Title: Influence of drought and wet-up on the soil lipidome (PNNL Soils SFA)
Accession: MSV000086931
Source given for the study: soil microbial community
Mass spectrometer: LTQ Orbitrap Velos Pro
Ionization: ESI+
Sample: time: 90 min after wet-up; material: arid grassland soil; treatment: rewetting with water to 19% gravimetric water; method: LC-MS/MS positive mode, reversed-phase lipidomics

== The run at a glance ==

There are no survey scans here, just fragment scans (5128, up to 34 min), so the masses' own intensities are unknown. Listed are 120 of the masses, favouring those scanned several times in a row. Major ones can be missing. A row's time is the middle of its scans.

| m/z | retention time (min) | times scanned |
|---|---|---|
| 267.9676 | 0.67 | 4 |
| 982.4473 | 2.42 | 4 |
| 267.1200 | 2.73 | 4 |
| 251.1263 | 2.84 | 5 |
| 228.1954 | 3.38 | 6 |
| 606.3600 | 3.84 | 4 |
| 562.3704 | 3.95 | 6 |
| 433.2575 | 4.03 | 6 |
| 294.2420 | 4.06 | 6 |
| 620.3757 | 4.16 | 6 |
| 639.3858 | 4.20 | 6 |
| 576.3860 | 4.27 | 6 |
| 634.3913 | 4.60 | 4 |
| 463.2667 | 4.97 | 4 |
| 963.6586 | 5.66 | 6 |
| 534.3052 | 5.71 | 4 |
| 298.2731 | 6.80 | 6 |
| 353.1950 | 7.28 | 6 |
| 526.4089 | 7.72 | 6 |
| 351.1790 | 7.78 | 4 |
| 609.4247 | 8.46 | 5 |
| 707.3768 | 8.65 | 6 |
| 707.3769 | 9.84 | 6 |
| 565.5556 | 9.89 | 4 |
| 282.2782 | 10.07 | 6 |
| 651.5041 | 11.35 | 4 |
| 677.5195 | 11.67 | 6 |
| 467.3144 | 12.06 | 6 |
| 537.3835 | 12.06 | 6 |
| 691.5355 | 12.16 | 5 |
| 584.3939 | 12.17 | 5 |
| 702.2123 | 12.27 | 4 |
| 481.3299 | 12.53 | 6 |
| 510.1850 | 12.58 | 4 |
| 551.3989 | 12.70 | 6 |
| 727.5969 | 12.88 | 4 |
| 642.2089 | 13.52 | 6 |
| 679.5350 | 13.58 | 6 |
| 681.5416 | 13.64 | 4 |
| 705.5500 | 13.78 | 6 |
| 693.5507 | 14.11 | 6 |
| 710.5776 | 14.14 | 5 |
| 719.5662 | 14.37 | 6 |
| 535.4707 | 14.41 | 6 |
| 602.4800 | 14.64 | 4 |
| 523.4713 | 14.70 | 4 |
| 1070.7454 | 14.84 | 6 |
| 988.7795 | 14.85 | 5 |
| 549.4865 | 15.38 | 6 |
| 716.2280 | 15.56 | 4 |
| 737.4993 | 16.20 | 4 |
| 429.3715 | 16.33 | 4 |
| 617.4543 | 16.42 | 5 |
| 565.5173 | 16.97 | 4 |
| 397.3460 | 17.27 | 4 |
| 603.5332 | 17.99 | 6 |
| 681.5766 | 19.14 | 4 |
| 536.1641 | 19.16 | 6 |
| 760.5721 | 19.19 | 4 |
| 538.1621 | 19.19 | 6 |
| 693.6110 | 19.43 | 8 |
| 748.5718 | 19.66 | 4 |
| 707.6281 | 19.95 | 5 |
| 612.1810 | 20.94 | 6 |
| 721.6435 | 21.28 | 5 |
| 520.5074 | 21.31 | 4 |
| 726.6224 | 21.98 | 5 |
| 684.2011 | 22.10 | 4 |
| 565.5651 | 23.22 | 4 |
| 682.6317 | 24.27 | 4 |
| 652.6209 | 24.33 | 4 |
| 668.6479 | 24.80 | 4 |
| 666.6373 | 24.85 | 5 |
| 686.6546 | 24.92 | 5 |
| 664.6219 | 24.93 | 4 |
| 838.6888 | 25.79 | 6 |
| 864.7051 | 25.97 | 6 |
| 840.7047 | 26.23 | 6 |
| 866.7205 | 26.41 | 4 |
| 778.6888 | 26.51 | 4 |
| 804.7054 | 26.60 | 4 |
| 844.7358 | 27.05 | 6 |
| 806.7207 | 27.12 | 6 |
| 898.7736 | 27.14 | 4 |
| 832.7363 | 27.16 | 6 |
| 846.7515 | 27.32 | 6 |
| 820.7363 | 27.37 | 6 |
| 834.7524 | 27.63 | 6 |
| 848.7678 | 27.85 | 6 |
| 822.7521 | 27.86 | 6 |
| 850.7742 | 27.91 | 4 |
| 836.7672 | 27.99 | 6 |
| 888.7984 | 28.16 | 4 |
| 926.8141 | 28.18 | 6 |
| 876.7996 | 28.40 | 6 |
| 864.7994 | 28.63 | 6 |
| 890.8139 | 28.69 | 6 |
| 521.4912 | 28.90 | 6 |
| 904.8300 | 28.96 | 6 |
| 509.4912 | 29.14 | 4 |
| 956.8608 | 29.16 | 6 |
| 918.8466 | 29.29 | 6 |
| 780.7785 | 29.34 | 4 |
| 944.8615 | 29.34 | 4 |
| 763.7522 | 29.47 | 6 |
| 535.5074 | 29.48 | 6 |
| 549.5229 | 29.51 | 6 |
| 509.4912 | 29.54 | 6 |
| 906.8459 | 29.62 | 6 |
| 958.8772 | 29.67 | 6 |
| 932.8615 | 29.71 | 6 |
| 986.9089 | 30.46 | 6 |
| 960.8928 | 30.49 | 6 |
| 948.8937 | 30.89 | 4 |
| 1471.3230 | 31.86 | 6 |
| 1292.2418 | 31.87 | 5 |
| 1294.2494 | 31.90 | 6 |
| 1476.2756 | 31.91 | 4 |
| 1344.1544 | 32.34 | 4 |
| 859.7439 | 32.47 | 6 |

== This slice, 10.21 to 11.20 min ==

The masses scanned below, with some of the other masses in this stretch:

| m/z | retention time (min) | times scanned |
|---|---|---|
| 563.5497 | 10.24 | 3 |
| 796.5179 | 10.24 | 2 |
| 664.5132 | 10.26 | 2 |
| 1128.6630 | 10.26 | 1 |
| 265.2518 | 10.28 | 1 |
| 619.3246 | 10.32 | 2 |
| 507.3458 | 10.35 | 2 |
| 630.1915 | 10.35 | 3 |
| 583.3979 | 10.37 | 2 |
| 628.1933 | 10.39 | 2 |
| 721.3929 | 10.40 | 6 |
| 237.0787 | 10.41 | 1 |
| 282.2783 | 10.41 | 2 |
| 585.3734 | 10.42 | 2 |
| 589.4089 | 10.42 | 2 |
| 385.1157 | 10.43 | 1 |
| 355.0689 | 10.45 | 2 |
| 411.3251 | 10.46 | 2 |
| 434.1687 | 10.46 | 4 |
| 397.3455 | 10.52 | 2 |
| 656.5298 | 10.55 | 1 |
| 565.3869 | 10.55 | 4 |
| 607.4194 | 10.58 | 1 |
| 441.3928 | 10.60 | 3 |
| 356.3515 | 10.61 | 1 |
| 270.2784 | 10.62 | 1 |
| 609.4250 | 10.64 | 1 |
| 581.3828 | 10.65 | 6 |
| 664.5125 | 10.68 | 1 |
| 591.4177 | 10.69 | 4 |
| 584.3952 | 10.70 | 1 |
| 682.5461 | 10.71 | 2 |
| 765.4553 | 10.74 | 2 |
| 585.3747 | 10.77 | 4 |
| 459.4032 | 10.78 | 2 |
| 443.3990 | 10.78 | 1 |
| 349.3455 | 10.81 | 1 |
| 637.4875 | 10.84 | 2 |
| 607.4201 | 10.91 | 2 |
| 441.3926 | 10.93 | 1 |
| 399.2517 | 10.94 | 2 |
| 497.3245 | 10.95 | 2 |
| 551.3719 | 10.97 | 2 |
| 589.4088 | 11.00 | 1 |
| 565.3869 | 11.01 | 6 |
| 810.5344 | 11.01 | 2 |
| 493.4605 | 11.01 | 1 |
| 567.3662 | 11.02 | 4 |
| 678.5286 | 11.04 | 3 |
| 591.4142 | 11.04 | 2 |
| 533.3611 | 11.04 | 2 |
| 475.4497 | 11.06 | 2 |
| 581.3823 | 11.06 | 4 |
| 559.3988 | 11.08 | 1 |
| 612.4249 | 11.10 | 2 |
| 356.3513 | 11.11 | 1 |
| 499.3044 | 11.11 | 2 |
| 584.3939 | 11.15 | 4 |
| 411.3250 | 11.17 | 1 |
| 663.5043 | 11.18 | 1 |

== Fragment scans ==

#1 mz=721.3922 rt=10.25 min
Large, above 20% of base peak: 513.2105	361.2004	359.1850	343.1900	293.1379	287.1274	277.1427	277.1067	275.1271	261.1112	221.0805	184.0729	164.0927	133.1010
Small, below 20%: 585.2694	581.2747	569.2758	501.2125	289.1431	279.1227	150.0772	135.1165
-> Low-mass fragments fit 135.1165 C10H15+, 133.1010 C10H13+. No confident formula. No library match.

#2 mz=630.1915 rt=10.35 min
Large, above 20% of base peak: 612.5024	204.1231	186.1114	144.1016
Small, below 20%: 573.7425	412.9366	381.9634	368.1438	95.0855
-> Low-mass fragments fit 144.1016 C7H14NO2+, 95.0855 C7H11+. No confident formula. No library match.

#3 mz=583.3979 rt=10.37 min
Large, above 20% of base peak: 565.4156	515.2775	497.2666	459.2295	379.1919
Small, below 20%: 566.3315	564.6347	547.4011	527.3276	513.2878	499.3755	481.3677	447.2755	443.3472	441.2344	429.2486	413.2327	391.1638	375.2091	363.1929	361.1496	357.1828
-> The ion is C36H55O6+. A better scan would help confirm this. Some main peaks are unassigned, so the spectrum may be mixed.

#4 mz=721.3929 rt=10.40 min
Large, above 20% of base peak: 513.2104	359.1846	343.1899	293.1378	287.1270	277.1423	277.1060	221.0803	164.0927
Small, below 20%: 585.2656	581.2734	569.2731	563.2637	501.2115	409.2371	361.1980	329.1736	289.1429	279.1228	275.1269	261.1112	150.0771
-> No confident formula. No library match.

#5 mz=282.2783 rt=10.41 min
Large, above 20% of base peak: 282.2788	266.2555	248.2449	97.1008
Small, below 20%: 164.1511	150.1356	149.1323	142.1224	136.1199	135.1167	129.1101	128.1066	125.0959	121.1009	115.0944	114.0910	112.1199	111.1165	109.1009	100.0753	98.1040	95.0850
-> The ion is C18H36NO+.

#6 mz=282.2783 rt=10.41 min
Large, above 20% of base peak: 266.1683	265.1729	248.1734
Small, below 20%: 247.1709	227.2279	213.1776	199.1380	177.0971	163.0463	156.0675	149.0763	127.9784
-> Ion formula probably C18H36NO+. A better scan would help confirm this. Some main peaks are unassigned, so the spectrum may be mixed.

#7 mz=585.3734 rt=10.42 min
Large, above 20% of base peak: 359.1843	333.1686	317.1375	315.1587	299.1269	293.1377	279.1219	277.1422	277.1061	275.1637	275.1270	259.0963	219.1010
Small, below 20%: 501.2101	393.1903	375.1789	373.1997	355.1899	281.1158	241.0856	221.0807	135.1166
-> Ion formula probably C35H53O7+. Estimated probability 0.78.
Fragment ions:
  135.1166 = C10H15+
  219.1010 = C13H15O3+
  221.0807 = C12H13O4+
  241.0856 = C15H13O3+
  259.0963 = C15H15O4+
  275.1270 = C16H19O4+
  275.1637 = C17H23O3+
  277.1061 = C15H17O5+
  277.1422 = C16H21O4+
  279.1219 = C15H19O5+
  281.1158 = C18H17O3+
  293.1377 = C16H21O5+
  299.1269 = C18H19O4+
  315.1587 = C19H23O4+
  317.1375 = C18H21O5+
  333.1686 = C19H25O5+
  355.1899 = C22H27O4+
  359.1843 = C21H27O5+
  373.1997 = C22H29O5+
  375.1789 = C21H27O6+
  393.1903 = C21H29O7+ (C14H24 lost)

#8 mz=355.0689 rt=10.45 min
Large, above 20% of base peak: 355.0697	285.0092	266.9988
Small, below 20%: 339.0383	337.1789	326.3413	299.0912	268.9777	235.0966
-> Reads as siloxane background ion. Estimated probability 0.95.

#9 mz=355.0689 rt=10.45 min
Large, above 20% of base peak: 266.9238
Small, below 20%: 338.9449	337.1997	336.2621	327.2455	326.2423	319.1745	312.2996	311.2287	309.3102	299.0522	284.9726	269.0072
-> Reads as siloxane background ion. A better scan would help confirm this. Estimated probability 0.93.

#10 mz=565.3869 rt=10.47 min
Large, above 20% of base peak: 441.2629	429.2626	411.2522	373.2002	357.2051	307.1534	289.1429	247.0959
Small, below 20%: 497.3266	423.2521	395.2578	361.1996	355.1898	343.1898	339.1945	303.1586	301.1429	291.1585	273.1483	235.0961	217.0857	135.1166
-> Likely formula C36H52O5 ([M+H]+, ion C36H53O5+). Estimated probability 0.73. Likely class: Prenol lipids.
Fragment ions:
  135.1166 = C10H15+
  217.0857 = C13H13O3+
  235.0961 = C13H15O4+
  247.0959 = C14H15O4+
  273.1483 = C17H21O3+
  289.1429 = C17H21O4+
  291.1585 = C17H23O4+
  301.1429 = C18H21O4+
  303.1586 = C18H23O4+
  307.1534 = C17H23O5+
  339.1945 = C22H27O3+
  343.1898 = C21H27O4+
  355.1898 = C22H27O4+
  357.2051 = C22H29O4+
  361.1996 = C21H29O5+
  373.2002 = C22H29O5+ (C14H24 lost)
  395.2578 = C26H35O3+ (C10H18O2 lost)
  411.2522 = C26H35O4+ (C10H18O lost)
  423.2521 = C27H35O4+ (C9H18O lost)
  429.2626 = C26H37O5+ (C10H16 lost)
  441.2629 = C27H37O5+ (C9H16 lost)
  497.3266 = C31H45O5+ (C5H8 lost)

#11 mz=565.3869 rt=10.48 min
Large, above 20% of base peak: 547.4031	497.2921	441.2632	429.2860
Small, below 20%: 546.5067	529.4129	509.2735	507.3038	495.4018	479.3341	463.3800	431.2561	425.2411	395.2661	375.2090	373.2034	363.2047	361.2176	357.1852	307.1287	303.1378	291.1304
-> The ion is C36H53O5+. A better scan would help confirm this. Some main peaks are unassigned, so the spectrum may be mixed.

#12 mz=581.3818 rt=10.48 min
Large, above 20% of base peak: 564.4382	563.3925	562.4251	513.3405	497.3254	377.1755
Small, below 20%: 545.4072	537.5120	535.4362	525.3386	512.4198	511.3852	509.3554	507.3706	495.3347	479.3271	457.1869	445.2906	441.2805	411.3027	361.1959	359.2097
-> Ion formula probably C36H53O6+. A better scan would help confirm this. Some main peaks are unassigned, so the spectrum may be mixed.

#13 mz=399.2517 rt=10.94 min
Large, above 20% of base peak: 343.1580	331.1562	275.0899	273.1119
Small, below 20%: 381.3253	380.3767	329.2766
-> The ion is C25H35O4+. A better scan would help confirm this. Some main peaks are unassigned, so the spectrum may be mixed.

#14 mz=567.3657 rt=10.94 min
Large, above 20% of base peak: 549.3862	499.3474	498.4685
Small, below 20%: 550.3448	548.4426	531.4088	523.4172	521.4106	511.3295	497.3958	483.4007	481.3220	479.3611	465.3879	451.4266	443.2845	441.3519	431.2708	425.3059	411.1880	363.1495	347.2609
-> Ion formula probably C35H51O6+. A better scan would help confirm this. Some main peaks are unassigned, so the spectrum may be mixed.

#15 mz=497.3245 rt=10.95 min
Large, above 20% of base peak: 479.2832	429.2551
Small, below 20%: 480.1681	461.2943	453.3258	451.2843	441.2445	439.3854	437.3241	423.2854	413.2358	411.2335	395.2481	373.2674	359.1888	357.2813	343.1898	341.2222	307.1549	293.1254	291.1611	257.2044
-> The ion is C31H45O5+. A better scan would help confirm this. Some main peaks are unassigned, so the spectrum may be mixed.

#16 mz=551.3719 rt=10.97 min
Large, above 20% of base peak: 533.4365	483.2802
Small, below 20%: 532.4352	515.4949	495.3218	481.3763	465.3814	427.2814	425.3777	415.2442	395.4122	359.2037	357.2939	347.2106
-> Ion formula probably C35H51O5+. A better scan would help confirm this. Some main peaks are unassigned, so the spectrum may be mixed.

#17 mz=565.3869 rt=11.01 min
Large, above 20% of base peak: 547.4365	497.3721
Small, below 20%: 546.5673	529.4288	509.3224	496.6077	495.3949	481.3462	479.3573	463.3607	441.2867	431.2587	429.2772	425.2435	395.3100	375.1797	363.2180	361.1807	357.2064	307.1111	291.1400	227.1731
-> Ion formula probably C36H53O5+. A better scan would help confirm this. Some main peaks are unassigned, so the spectrum may be mixed.

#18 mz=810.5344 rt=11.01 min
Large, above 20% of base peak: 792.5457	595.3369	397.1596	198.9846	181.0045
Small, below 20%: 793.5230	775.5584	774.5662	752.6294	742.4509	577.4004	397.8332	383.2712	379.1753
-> The ion is C44H76NO12+. A better scan would help confirm this.

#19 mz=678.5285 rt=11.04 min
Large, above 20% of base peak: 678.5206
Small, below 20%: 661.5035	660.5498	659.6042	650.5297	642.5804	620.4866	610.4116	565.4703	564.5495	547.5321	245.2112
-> Reads as inorganic or metal-containing ion. Estimated probability 0.65.

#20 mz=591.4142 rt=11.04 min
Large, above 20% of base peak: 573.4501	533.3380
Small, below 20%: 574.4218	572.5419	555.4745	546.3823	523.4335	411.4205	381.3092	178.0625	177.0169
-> Formula candidates: C35H60O5P+, score 0.09. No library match.

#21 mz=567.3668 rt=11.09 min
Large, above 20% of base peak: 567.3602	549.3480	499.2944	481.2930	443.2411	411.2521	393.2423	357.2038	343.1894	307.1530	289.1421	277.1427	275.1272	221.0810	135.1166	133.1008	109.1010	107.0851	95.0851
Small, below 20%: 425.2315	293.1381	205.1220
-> Formula candidates: C35H51O6+, score 0.76. Assuming C35H51O6+: assigned ions: 481.2930 C30H41O5+, 443.2411 C26H35O6+, 425.2315 C26H33O5+, 411.2521 C26H35O4+, 393.2423 C26H33O3+, 357.2038 C22H29O4+, 343.1894 C21H27O4+, 307.1530 C17H23O5+, 293.1381 C16H21O5+, 289.1421 C17H21O4+, 277.1427 C16H21O4+, 275.1272 C16H19O4+, 221.0810 C12H13O4+, 205.1220 C13H17O2+, 135.1166 C10H15+, 133.1008 C10H13+, 109.1010 C8H13+, 107.0851 C8H11+, 95.0851 C7H11+. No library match.

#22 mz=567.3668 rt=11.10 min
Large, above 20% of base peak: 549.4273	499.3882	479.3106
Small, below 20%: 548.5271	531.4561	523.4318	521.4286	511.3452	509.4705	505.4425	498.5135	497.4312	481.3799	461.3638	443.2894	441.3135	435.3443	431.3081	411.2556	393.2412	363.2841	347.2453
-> Ion formula probably C35H51O6+. A better scan would help confirm this. Some main peaks are unassigned, so the spectrum may be mixed.

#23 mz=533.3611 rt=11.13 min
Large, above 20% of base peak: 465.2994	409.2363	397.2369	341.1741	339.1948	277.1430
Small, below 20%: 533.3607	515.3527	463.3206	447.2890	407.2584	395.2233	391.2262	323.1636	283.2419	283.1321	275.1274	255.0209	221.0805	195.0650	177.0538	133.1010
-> Ion formula probably C35H49O4+. Estimated probability 0.87.
Fragment ions:
  133.1010 = C10H13+
  221.0805 = C12H13O4+
  275.1274 = C16H19O4+
  277.1430 = C16H21O4+
  283.1321 = C18H19O3+
  339.1948 = C22H27O3+ (C13H22O lost)
  341.1741 = C21H25O4+ (C14H24 lost)
  391.2262 = C26H31O3+ (C9H18O lost)
  397.2369 = C25H33O4+ (C10H16 lost)
  409.2363 = C26H33O4+ (C9H16 lost)
  447.2890 = C30H39O3+ (C5H10O lost)
  463.3206 = C31H43O3+ (C4H6O lost)
  465.2994 = C30H41O4+ (C5H8 lost)
  533.3607 = C35H49O4+ precursor

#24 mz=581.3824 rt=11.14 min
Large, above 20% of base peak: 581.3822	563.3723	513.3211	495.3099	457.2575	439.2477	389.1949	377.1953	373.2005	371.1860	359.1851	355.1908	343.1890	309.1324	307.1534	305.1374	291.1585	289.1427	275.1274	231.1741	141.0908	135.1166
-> Ion formula probably C36H53O6+. Estimated probability 0.88.
Fragment ions:
  135.1166 = C10H15+
  141.0908 = C8H13O2+
  231.1741 = C16H23O+
  275.1274 = C16H19O4+
  289.1427 = C17H21O4+
  291.1585 = C17H23O4+
  305.1374 = C17H21O5+
  307.1534 = C17H23O5+
  309.1324 = C16H21O6+
  343.1890 = C21H27O4+
  355.1908 = C22H27O4+
  359.1851 = C21H27O5+
  371.1860 = C22H27O5+
  373.2005 = C22H29O5+
  377.1953 = C21H29O6+
  389.1949 = C22H29O6+ (C14H24 lost)
  439.2477 = C27H35O5+ (C9H18O lost)
  457.2575 = C27H37O6+ (C9H16 lost)
  495.3099 = C31H43O5+ (C5H10O lost)
  513.3211 = C31H45O6+ (C5H8 lost)
  563.3723 = C36H51O5+ (H2O lost)
  581.3822 = C36H53O6+ precursor

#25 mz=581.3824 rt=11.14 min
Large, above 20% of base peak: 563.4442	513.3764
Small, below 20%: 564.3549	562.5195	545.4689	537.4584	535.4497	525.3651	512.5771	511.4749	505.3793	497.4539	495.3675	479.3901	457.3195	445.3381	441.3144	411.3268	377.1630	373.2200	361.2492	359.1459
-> Ion formula probably C36H53O6+. A better scan would help confirm this. Some main peaks are unassigned, so the spectrum may be mixed.

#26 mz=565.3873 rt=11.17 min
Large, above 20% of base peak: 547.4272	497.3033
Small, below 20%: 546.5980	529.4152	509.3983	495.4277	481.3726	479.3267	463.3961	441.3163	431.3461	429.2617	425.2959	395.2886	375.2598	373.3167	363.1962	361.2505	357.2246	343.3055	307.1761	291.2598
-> Ion formula probably C36H53O5+. A better scan would help confirm this. Some main peaks are unassigned, so the spectrum may be mixed.

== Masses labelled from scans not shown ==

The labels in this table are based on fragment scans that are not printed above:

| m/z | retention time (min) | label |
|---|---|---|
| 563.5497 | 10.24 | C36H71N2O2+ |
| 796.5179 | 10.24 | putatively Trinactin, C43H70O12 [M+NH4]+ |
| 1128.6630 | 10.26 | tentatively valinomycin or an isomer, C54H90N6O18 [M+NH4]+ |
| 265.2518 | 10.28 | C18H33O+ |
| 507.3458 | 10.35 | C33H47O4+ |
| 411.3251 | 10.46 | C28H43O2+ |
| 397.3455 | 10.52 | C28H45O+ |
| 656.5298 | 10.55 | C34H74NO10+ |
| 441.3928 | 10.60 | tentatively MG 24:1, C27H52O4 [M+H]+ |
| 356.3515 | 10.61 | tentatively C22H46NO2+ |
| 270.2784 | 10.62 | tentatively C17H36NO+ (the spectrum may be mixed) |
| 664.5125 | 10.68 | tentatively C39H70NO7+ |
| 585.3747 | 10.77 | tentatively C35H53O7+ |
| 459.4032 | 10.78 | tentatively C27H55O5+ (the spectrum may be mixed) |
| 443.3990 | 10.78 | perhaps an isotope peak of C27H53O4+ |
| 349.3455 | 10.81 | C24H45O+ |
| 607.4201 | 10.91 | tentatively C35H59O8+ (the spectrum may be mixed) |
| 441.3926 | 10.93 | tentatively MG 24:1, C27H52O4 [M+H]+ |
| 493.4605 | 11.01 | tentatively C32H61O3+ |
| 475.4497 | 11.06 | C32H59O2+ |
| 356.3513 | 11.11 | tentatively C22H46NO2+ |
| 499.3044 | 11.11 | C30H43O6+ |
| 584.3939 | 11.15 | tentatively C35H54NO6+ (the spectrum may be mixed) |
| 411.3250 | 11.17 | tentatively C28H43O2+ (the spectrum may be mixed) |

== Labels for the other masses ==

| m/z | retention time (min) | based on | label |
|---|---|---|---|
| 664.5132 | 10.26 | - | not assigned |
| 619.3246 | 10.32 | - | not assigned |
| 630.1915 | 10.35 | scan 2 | not assigned |
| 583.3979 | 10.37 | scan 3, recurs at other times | probably C36H55O6+ (the spectrum may be mixed) (perhaps background, or a peak's tail) |
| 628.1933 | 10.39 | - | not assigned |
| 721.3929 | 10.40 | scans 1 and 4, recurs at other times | not assigned (perhaps background, or a peak's tail) |
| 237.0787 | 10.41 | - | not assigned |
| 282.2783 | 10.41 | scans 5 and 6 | probably C18H36NO+ |
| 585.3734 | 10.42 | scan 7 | tentatively C35H53O7+ |
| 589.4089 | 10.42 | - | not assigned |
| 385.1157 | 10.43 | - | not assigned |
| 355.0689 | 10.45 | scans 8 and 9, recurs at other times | probably a siloxane background ion (perhaps background, or a peak's tail) |
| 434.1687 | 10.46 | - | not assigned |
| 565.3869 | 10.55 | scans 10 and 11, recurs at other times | probably C36H52O5 [M+H]+ (perhaps background, or a peak's tail) |
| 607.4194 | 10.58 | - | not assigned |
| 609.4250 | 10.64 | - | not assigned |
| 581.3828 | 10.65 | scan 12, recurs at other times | tentatively C36H53O6+ (the spectrum may be mixed) (perhaps background, or a peak's tail) |
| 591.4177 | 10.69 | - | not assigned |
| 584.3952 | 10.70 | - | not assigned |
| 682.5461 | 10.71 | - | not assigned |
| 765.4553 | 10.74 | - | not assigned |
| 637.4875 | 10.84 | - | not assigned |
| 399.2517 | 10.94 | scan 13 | probably C25H35O4+ (the spectrum may be mixed) |
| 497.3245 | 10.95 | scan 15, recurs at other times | probably C31H45O5+ (the spectrum may be mixed) (perhaps background, or a peak's tail) |
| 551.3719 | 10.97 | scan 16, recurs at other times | tentatively C35H51O5+ (the spectrum may be mixed) (perhaps background, or a peak's tail) |
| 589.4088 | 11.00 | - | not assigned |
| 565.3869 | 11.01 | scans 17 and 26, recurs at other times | tentatively C36H53O5+ (the spectrum may be mixed) (perhaps background, or a peak's tail) |
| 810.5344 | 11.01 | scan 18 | probably C44H76NO12+ |
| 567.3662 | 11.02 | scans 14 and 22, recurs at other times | tentatively C35H51O6+ (the spectrum may be mixed) (perhaps background, or a peak's tail) |
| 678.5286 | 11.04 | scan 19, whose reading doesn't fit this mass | not assigned |
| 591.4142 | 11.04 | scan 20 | not assigned |
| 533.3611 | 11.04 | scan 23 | tentatively C35H49O4+ |
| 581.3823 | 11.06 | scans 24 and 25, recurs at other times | tentatively C36H53O6+ (perhaps background, or a peak's tail) |
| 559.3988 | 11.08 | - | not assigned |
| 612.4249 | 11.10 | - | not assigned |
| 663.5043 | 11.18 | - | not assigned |